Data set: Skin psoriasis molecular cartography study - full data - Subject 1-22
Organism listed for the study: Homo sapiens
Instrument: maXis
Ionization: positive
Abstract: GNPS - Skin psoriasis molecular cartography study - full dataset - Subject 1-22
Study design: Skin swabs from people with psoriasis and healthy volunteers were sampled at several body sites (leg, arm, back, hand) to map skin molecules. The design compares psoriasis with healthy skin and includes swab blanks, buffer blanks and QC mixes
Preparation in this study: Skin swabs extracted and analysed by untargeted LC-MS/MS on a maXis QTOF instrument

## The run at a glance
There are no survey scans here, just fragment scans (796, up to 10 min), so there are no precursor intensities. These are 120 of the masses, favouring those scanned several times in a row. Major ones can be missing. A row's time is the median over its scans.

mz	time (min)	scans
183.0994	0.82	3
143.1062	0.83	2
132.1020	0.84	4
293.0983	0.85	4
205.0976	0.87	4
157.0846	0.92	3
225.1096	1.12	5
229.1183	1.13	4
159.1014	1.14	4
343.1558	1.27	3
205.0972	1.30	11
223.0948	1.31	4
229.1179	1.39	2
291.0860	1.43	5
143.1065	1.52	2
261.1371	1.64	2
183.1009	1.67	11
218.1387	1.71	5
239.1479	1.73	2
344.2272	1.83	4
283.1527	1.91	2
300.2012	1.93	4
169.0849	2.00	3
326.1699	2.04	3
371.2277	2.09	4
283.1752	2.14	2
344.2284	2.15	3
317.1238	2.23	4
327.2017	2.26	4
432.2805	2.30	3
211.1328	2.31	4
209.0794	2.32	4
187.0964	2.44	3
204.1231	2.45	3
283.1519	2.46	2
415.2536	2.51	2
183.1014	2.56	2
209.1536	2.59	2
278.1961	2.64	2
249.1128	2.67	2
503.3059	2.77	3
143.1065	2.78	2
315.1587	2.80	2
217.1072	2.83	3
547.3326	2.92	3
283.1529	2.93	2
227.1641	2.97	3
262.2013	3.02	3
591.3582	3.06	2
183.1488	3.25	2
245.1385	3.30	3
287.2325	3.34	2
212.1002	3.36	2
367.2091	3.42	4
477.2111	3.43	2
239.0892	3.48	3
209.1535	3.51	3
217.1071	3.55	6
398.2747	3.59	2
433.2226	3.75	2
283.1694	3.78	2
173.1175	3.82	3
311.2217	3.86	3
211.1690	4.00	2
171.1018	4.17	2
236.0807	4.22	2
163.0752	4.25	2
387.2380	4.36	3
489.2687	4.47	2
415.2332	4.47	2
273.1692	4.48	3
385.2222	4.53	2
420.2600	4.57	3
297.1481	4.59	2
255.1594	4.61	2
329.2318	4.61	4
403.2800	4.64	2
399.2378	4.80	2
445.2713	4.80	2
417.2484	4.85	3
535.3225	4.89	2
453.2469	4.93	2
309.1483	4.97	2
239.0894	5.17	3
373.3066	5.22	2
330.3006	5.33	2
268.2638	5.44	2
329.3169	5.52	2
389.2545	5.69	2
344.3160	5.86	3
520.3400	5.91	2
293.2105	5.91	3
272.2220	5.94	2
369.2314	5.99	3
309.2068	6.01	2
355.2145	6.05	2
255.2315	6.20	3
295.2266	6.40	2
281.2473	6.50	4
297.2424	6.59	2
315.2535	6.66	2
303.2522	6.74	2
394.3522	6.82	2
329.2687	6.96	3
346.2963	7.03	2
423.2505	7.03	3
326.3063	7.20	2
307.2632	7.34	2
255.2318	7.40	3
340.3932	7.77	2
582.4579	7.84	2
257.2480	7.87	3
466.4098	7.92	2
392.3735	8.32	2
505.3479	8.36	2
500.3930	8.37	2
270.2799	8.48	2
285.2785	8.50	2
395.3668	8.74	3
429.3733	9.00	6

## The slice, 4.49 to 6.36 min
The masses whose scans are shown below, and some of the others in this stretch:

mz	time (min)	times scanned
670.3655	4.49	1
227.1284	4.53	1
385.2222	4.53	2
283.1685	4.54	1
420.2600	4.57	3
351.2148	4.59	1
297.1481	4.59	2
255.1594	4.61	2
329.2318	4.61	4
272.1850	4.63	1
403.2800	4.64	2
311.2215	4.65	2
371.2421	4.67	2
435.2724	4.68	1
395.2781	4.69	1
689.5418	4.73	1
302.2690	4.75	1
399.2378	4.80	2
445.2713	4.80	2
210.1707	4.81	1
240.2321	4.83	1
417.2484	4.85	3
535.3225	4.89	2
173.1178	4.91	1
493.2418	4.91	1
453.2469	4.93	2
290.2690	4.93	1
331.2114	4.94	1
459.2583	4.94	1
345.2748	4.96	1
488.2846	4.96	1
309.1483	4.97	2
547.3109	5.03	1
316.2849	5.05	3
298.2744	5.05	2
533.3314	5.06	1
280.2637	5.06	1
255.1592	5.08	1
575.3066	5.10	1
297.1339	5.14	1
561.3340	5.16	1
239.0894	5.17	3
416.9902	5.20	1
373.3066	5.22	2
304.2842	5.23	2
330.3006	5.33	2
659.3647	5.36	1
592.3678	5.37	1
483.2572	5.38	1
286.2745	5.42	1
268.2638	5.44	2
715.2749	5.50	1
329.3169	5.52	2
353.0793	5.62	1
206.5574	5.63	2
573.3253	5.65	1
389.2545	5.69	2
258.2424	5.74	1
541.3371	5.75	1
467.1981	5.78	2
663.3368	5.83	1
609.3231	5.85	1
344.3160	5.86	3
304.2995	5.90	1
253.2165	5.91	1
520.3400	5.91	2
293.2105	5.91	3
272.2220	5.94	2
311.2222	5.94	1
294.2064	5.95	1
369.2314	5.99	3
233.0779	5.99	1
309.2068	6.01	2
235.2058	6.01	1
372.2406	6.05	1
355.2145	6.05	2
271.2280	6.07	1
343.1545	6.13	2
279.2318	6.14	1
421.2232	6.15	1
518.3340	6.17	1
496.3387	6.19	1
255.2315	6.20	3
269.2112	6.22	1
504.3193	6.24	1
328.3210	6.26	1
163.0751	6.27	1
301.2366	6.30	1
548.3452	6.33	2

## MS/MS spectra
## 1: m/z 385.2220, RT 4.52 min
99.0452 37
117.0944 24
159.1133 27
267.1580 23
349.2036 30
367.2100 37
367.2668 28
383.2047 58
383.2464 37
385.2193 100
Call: Ion formula probably C20H33O7+. Much of the strong signal is not assigned to this ion.

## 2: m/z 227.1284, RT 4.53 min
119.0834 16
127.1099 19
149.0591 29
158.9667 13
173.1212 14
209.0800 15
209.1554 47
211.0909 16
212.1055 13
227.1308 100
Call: No formula scored well. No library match.

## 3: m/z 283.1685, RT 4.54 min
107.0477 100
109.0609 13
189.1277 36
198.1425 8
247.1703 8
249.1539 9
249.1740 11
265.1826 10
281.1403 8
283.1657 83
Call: No formula scored well. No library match.

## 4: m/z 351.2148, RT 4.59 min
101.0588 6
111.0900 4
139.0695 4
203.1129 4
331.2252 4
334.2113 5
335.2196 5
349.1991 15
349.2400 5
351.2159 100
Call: Ion formula probably C20H31O5+. This scan alone may not settle the call.

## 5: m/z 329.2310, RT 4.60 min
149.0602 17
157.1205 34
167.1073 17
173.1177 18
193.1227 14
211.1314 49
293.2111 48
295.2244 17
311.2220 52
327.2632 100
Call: Ion formula C18H33O5+; adduct and structure open.
Fragment ions:
- 149.0602: C9H9O2+
- 167.1073: C10H15O2+ loss of C8H18O3
- 173.1177: C9H17O3+ loss of C9H16O2
- 211.1314: C12H19O3+ loss of C6H14O2
- 293.2111: C18H29O3+ loss of 2 H2O
- 311.2220: C18H31O4+ loss of H2O

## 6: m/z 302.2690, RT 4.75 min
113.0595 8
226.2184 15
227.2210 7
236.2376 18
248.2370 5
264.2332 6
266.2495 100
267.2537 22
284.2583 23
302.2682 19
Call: C17H36NO3+; most likely C17H35NO3 as [M+H]+. No structure assigned.
Fragment ions:
- 113.0595: C6H9O2+
- 236.2376: C16H30N+
- 248.2370: C17H30N+ loss of 3 H2O
- 266.2495: C17H32NO+ loss of 2 H2O
- 284.2583: C17H34NO2+ loss of H2O
- 302.2682: C17H36NO3+ (precursor)
Possible structures for C17H35NO3 [M+H]+ (probability):
- 2-(hydroxymethyl)-6-undecylpiperidine-3,4-diol, CCCCCCCCCCCC1CC(O)C(O)C(CO)N1: 0.07
- 2-dodecyl-5-(hydroxymethyl)pyrrolidine-3,4-diol, CCCCCCCCCCCCC1NC(CO)C(O)C1O: 0.06
- something else: 0.87

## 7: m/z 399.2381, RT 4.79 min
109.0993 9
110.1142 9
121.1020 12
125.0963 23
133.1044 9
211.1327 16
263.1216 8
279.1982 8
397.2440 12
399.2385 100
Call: Ion formula probably C21H35O7+.

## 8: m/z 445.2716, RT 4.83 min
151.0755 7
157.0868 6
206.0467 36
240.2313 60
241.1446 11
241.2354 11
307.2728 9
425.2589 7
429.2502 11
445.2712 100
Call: Tentatively CCCCCCCCCCCC(=O)NCCC[N+](C)(C)CC(O)CS(=O)(=O)[O-] or a related isomer (C20H42N2O5S, [M+Na]+). Another ion of the same compound would help confirm this.
Fragment ions:
- 151.0755: C9H11O2+
- 157.0868: C8H13O3+
- 240.2313: C15H30NO+
- 241.1446: C13H21O4+
- 445.2712: C20H42N2NaO5S+ (precursor)

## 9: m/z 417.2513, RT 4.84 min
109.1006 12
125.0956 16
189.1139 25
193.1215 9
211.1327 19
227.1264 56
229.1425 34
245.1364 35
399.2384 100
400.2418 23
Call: Neutral losses: H2O to 399.2384. Low-mass fragments fit 109.1006 C8H13+. No formula scored well. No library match.

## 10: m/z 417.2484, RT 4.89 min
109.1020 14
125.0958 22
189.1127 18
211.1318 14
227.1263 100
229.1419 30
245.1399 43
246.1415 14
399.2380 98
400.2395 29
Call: Neutral losses: H2O to 399.2380. Low-mass fragments fit 109.1020 C8H13+. Formula candidates: C22H33N4O4+, score 0.32. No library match.

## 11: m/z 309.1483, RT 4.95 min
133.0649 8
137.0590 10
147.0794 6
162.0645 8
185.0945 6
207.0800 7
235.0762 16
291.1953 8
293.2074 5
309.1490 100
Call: C20H21O3+; most likely C20H20O3 as [M+H]+. No structure assigned.
Fragment ions:
- 133.0649: C9H9O+ loss of C11H12O2
- 137.0590: C8H9O2+ loss of C12H12O
- 147.0794: C10H11O+ loss of C10H10O2
- 185.0945: C13H13O+ loss of C7H8O2
- 207.0800: C15H11O+ loss of C5H10O2
- 235.0762: C16H11O2+ loss of C4H10O
- 309.1490: C20H21O3+ (precursor)

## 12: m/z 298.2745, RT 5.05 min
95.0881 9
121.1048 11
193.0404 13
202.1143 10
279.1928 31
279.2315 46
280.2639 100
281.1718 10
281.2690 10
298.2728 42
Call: Ion formula C18H36NO2+; adduct and structure open.

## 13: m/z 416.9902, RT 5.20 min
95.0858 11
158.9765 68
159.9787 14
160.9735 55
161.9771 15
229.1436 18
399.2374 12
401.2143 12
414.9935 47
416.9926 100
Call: Likely inorganic or metal-containing ion. This scan alone may not settle the call.

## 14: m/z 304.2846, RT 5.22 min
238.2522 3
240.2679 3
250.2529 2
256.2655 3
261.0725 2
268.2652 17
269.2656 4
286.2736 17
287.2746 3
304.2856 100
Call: Ion formula probably C17H38NO3+.
Fragment ions:
- 238.2522: C16H32N+
- 240.2679: C16H34N+ loss of CH2O2 + H2O
- 250.2529: C17H32N+ loss of 3 H2O
- 268.2652: C17H34NO+ loss of 2 H2O
- 286.2736: C17H36NO2+ loss of H2O
- 304.2856: C17H38NO3+ (precursor)

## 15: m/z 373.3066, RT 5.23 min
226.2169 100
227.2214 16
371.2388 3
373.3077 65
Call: Tentatively CCCCCCCCCCCC(=O)NCCN(CCO)CCC(=O)OC or a related isomer (C20H40N2O4, [M+H]+).
Fragment ions:
- 226.2169: C14H28NO+ loss of C6H13NO3
- 373.3077: C20H41N2O4+ (precursor)
Possible structures for C20H40N2O4 [M+H]+ (probability):
- CCCCCCCCCCCC(=O)NCCN(CCO)CCC(=O)OC: 0.36
- CCCCCCCCCCCC(=O)NCCN(CCO)CCOC(C)=O (in silico): 0.04
- CCCCCCCCCCCC(=O)NCCN(CCO)CCCC(=O)O: 0.04
- something else: 0.56

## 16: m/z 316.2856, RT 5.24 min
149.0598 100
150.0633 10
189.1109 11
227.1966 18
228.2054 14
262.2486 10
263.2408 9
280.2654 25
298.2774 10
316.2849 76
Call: Ion formula probably C18H38NO3+.

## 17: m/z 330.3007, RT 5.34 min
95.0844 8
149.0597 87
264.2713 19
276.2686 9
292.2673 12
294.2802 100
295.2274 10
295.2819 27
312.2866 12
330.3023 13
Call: Ion formula C19H40NO3+; adduct and structure open.

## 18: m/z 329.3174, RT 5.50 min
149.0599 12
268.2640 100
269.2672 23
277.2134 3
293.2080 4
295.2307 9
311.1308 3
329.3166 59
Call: C19H41N2O2+; most likely C19H40N2O2 as [M+H]+. No structure assigned. This scan alone may not settle the call.
Fragment ions:
- 268.2640: C17H34NO+ loss of C2H7NO
- 329.3166: C19H41N2O2+ (precursor)

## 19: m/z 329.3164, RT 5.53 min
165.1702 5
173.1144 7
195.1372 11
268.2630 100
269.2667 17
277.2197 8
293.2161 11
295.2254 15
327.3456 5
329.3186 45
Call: C19H41N2O2+; most likely C19H40N2O2 as [M+H]+. No structure assigned.
Fragment ions:
- 268.2630: C17H34NO+ loss of C2H7NO
- 329.3186: C19H41N2O2+ (precursor)

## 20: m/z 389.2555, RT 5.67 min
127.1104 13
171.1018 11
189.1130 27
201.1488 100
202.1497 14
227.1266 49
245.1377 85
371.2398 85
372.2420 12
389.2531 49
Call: Ion formula probably C20H37O7+.
Fragment ions:
- 127.1104: C8H15O+
- 171.1018: C9H15O3+
- 189.1130: C9H17O4+
- 201.1488: C11H21O3+ loss of C9H16O4
- 227.1266: C12H19O4+ loss of C8H18O3
- 245.1377: C12H21O5+ loss of C8H16O2
- 371.2398: C20H35O6+ loss of H2O
- 389.2531: C20H37O7+ (precursor)

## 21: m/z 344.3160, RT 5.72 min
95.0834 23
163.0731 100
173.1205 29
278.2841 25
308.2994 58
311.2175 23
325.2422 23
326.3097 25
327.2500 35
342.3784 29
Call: Ion formula C20H42NO3+; adduct and structure open. Much of the strong signal is not assigned to this ion.

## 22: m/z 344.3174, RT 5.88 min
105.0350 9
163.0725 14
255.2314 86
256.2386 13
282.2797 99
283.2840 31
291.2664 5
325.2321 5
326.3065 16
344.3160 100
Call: Ion formula probably C20H42NO3+.
Fragment ions:
- 255.2314: C16H31O2+ loss of C4H11NO
- 282.2797: C18H36NO+ loss of C2H6O2
- 291.2664: C20H35O+ loss of 2 H2O + NH3
- 326.3065: C20H40NO2+ loss of H2O
- 344.3160: C20H42NO3+ (precursor)

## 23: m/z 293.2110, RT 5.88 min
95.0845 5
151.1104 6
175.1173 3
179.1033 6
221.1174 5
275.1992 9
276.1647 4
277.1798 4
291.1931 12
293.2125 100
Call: Ion formula C18H29O3+; adduct and structure open.

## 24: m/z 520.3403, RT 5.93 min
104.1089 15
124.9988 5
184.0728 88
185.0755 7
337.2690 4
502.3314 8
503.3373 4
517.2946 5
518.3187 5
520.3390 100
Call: Probably LPC 18:2, C26H50NO7P, as [M+H]+. This scan alone may not settle the call.
Fragment ions:
- 124.9988: C2H6O4P+
- 184.0728: C5H15NO4P+
- 502.3314: C26H49NO6P+ loss of H2O
- 520.3390: C26H51NO7P+ (precursor)

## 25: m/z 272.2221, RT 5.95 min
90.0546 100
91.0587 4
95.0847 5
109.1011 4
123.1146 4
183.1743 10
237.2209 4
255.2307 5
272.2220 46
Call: Likely 2-(dodecanoylamino)propanoic acid, CCCCCCCCCCCC(=O)NC(C)C(=O)O or a close isomer (C15H29NO3, [M+H]+). Class: Carboxylic acids and derivatives.
Fragment ions:
- 90.0546: C3H8NO2+ loss of C12H22O
- 95.0847: C7H11+ loss of C8H19NO3
- 109.1011: C8H13+ loss of C7H17NO3
- 183.1743: C12H23O+ loss of C3H7NO2
- 272.2220: C15H30NO3+ (precursor)
Possible structures for C15H29NO3 [M+H]+ (probability):
- 2-(dodecanoylamino)propanoic acid, CCCCCCCCCCCC(=O)NC(C)C(=O)O: 0.39
- N-Dodecanoyl-N-methylglycine, CCCCCCCCCCCC(=O)N(C)CC(=O)O: 0.17
- something else: 0.44

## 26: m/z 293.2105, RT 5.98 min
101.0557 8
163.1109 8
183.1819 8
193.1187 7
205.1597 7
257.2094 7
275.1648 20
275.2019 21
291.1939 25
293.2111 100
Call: Ion formula probably C18H29O3+.

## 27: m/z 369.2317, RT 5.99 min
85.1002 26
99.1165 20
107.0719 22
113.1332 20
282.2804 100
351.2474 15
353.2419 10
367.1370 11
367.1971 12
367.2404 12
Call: Low-mass fragments fit 113.1332 C8H17+, 99.1165 C7H15+, 85.1002 C6H13+. No formula scored well. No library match.

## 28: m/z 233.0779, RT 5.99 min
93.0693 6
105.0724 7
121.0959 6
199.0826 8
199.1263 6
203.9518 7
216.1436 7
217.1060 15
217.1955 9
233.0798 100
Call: Low-mass fragments fit 121.0959 C4H13N2O2+, 93.0693 C7H9+. No formula scored well. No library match.

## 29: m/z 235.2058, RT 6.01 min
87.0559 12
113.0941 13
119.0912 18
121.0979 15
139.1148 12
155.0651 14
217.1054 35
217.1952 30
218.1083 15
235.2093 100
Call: Neutral losses: H2O to 217.1952. No formula scored well. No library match.

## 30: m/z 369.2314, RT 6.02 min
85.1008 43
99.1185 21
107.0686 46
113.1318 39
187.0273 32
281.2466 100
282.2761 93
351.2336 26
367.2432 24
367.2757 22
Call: Low-mass fragments fit 113.1318 C8H17+, 85.1008 C6H13+. No formula scored well. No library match.

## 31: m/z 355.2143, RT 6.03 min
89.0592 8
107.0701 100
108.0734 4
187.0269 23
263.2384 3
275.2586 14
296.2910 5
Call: Ion formula probably C16H35O6S+. Another ion of the same compound would help confirm this.
Fragment ions:
- 89.0592: C4H9O2+
- 107.0701: C4H11O3+
- 187.0269: C4H11O6S+ loss of C12H24
- 275.2586: C16H35O3+ loss of SO3

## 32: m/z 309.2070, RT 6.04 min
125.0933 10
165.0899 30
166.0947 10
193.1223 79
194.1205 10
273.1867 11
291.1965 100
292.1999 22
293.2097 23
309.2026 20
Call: C18H29O4+; most likely C18H28O4 as [M+H]+. No structure assigned. This scan alone may not settle the call.
Fragment ions:
- 165.0899: C10H13O2+ loss of C8H16O2
- 193.1223: C12H17O2+ loss of C6H12O2
- 273.1867: C18H25O2+ loss of 2 H2O
- 291.1965: C18H27O3+ loss of H2O
- 309.2026: C18H29O4+ (precursor)

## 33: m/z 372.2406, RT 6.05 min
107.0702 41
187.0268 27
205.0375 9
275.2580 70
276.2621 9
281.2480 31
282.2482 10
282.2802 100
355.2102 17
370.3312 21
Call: Ion formula C16H38NO6S+; adduct and structure open. This scan alone may not settle the call.

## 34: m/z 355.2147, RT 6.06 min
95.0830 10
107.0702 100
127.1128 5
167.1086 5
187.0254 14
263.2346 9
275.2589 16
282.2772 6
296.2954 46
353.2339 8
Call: Ion formula probably C16H35O6S+.
Fragment ions:
- 107.0702: C4H11O3+
- 127.1128: C8H15O+
- 187.0254: C4H11O6S+ loss of C12H24
- 275.2589: C16H35O3+ loss of SO3
Possible structures for C16H34O6S [M+H]+ (probability):
- 2-(2-dodecoxyethoxy)ethyl hydrogen sulfate, CCCCCCCCCCCCOCCOCCOS(=O)(=O)O: 0.38
- dodecyl 2-(2-hydroxyethoxy)ethyl sulfate, CCCCCCCCCCCCOS(=O)(=O)OCCOCCO: 0.12
- something else: 0.50

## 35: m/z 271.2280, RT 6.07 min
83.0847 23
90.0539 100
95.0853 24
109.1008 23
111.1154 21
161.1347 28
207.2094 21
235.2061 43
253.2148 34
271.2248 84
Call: Ion formula probably C16H31O3+. This scan alone may not settle the call.

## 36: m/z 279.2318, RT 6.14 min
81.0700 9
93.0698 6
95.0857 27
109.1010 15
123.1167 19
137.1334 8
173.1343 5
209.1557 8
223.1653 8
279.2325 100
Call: Ion formula C18H31O2+; adduct and structure open. Class: Fatty Acyls.
Fragment ions:
- 81.0700: C6H9+ loss of C12H22O2
- 93.0698: C7H9+ loss of C11H22O2
- 95.0857: C7H11+ loss of C11H20O2
- 109.1010: C8H13+ loss of C10H18O2
- 123.1167: C9H15+ loss of C9H16O2
- 137.1334: C10H17+ loss of C8H14O2
- 279.2325: C18H31O2+ (precursor)

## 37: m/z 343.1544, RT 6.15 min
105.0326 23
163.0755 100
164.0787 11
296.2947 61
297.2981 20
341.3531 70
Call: Di(propylene glycol) dibenzoate, CC(COCC(C)OC(=O)c1ccccc1)OC(=O)c1ccccc1 or a close isomer (C20H22O5, [M+H]+). Much of the strong signal is not assigned to this ion.

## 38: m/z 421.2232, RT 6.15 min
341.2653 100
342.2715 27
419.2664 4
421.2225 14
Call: Likely 2-[2-(2-dodecoxyethoxy)ethoxy]ethyl hydrogen sulfate, CCCCCCCCCCCCOCCOCCOCCOS(=O)(=O)O or a close isomer (C18H38O7S, [M+Na]+).
Fragment ions:
- 341.2653: C18H38NaO4+ loss of SO3
- 421.2225: C18H38NaO7S+ (precursor)

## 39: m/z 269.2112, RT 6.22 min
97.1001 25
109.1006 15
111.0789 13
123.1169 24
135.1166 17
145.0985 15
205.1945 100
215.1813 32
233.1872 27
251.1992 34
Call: Ion formula C16H29O3+; adduct and structure open.
Fragment ions:
- 97.1001: C7H13+ loss of C9H16O3
- 109.1006: C8H13+ loss of C8H16O3
- 123.1169: C9H15+ loss of C7H14O3
- 135.1166: C10H15+ loss of C6H14O3
- 205.1945: C15H25+ loss of CH2O2 + H2O
- 251.1992: C16H27O2+ loss of H2O

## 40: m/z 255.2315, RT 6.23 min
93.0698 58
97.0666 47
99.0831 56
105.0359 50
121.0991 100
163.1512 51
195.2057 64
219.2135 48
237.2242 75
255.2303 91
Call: Ion formula probably C16H31O2+. Much of the strong signal is not assigned to this ion.

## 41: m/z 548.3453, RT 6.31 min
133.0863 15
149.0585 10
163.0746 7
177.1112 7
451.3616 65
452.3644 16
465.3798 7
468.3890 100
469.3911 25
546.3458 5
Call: Ion formula probably C24H54NO10S+.

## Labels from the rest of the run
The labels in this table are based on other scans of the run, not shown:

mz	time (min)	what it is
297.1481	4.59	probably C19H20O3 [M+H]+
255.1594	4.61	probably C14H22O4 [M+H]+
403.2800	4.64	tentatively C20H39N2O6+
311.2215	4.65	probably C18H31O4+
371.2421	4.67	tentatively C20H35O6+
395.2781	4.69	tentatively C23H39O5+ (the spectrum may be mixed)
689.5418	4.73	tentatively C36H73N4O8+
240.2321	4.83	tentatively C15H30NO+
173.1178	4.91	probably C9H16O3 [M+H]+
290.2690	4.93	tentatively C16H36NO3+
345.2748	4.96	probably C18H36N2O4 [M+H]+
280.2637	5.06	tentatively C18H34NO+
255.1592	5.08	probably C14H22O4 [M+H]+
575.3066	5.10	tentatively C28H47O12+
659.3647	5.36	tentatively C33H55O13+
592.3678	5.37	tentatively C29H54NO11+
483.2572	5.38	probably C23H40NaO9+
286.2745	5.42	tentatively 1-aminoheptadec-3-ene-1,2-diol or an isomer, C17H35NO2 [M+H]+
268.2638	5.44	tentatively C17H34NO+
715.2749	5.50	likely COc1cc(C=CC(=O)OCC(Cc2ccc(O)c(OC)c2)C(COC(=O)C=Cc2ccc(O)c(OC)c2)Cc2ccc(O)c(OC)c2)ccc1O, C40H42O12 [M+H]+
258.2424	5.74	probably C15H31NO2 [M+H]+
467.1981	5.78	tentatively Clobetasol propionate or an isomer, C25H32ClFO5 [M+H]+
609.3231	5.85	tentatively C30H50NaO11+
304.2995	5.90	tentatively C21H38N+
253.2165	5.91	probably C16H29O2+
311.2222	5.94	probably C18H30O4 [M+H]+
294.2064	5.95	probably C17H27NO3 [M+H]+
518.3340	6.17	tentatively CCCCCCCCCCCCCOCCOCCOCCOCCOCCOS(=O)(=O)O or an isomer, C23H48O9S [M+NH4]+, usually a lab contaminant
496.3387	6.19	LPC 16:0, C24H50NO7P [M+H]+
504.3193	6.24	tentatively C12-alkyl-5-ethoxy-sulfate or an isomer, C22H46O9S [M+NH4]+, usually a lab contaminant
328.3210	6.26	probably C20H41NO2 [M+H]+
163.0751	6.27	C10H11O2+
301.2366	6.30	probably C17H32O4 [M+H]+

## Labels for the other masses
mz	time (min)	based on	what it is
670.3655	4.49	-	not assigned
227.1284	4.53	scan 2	not assigned
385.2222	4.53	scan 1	tentatively C20H33O7+ (the spectrum may be mixed)
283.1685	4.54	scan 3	not assigned
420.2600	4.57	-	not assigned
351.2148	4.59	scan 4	tentatively C20H31O5+
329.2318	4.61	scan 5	C18H33O5+
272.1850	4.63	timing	probably [M+NH4]+ of the molecule that gives 255.1594 (C14H22O4)
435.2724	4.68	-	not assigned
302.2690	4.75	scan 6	probably C17H35NO3 [M+H]+
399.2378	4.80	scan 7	tentatively C21H35O7+
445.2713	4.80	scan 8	tentatively CCCCCCCCCCCC(=O)NCCC[N+](C)(C)CC(O)CS(=O)(=O)[O-] or an isomer, C20H42N2O5S [M+Na]+, usually a lab contaminant
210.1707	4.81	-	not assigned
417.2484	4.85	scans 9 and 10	not assigned
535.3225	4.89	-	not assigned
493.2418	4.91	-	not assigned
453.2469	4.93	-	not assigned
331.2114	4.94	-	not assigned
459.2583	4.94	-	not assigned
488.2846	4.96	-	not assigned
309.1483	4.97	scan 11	probably C20H20O3 [M+H]+
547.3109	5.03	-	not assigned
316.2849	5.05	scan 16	tentatively C18H38NO3+
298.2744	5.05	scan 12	probably C18H36NO2+
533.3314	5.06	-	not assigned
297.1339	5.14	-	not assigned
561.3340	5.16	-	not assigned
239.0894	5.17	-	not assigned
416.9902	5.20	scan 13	probably an inorganic or metal-containing ion
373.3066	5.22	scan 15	tentatively CCCCCCCCCCCC(=O)NCCN(CCO)CCC(=O)OC or an isomer, C20H40N2O4 [M+H]+
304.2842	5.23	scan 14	tentatively C17H38NO3+
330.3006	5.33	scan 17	probably C19H40NO3+
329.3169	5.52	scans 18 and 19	probably C19H40N2O2 [M+H]+
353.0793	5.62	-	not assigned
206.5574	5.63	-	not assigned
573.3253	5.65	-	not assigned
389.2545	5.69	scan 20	tentatively C20H37O7+
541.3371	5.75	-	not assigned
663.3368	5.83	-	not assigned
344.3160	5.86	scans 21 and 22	probably C20H42NO3+ (the spectrum may be mixed)
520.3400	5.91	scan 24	likely LPC 18:2, C26H50NO7P [M+H]+
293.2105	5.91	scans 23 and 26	probably C18H29O3+
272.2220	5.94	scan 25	likely 2-(dodecanoylamino)propanoic acid or an isomer, C15H29NO3 [M+H]+
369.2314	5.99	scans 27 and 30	not assigned
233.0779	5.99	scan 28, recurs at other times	not assigned (perhaps background, or a peak's tail)
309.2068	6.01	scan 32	probably C18H28O4 [M+H]+
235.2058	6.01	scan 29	not assigned
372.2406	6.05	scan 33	probably C16H38NO6S+
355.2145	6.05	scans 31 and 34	tentatively C16H35O6S+
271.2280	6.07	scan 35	tentatively C16H31O3+
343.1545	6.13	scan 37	likely Di(propylene glycol) dibenzoate or an isomer, C20H22O5 [M+H]+ (the spectrum may be mixed), usually a lab contaminant
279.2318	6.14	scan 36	C18H31O2+
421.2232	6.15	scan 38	likely 2-[2-(2-dodecoxyethoxy)ethoxy]ethyl hydrogen sulfate or an isomer, C18H38O7S [M+Na]+, usually a lab contaminant
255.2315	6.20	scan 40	tentatively C16H31O2+ (the spectrum may be mixed)
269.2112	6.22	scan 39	C16H29O3+
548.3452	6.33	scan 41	tentatively C24H54NO10S+

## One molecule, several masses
- At 4.61 min, 2 masses probably come from one molecule, C14H22O4: 255.1594 [M+H]+ and 272.1850 [M+NH4]+.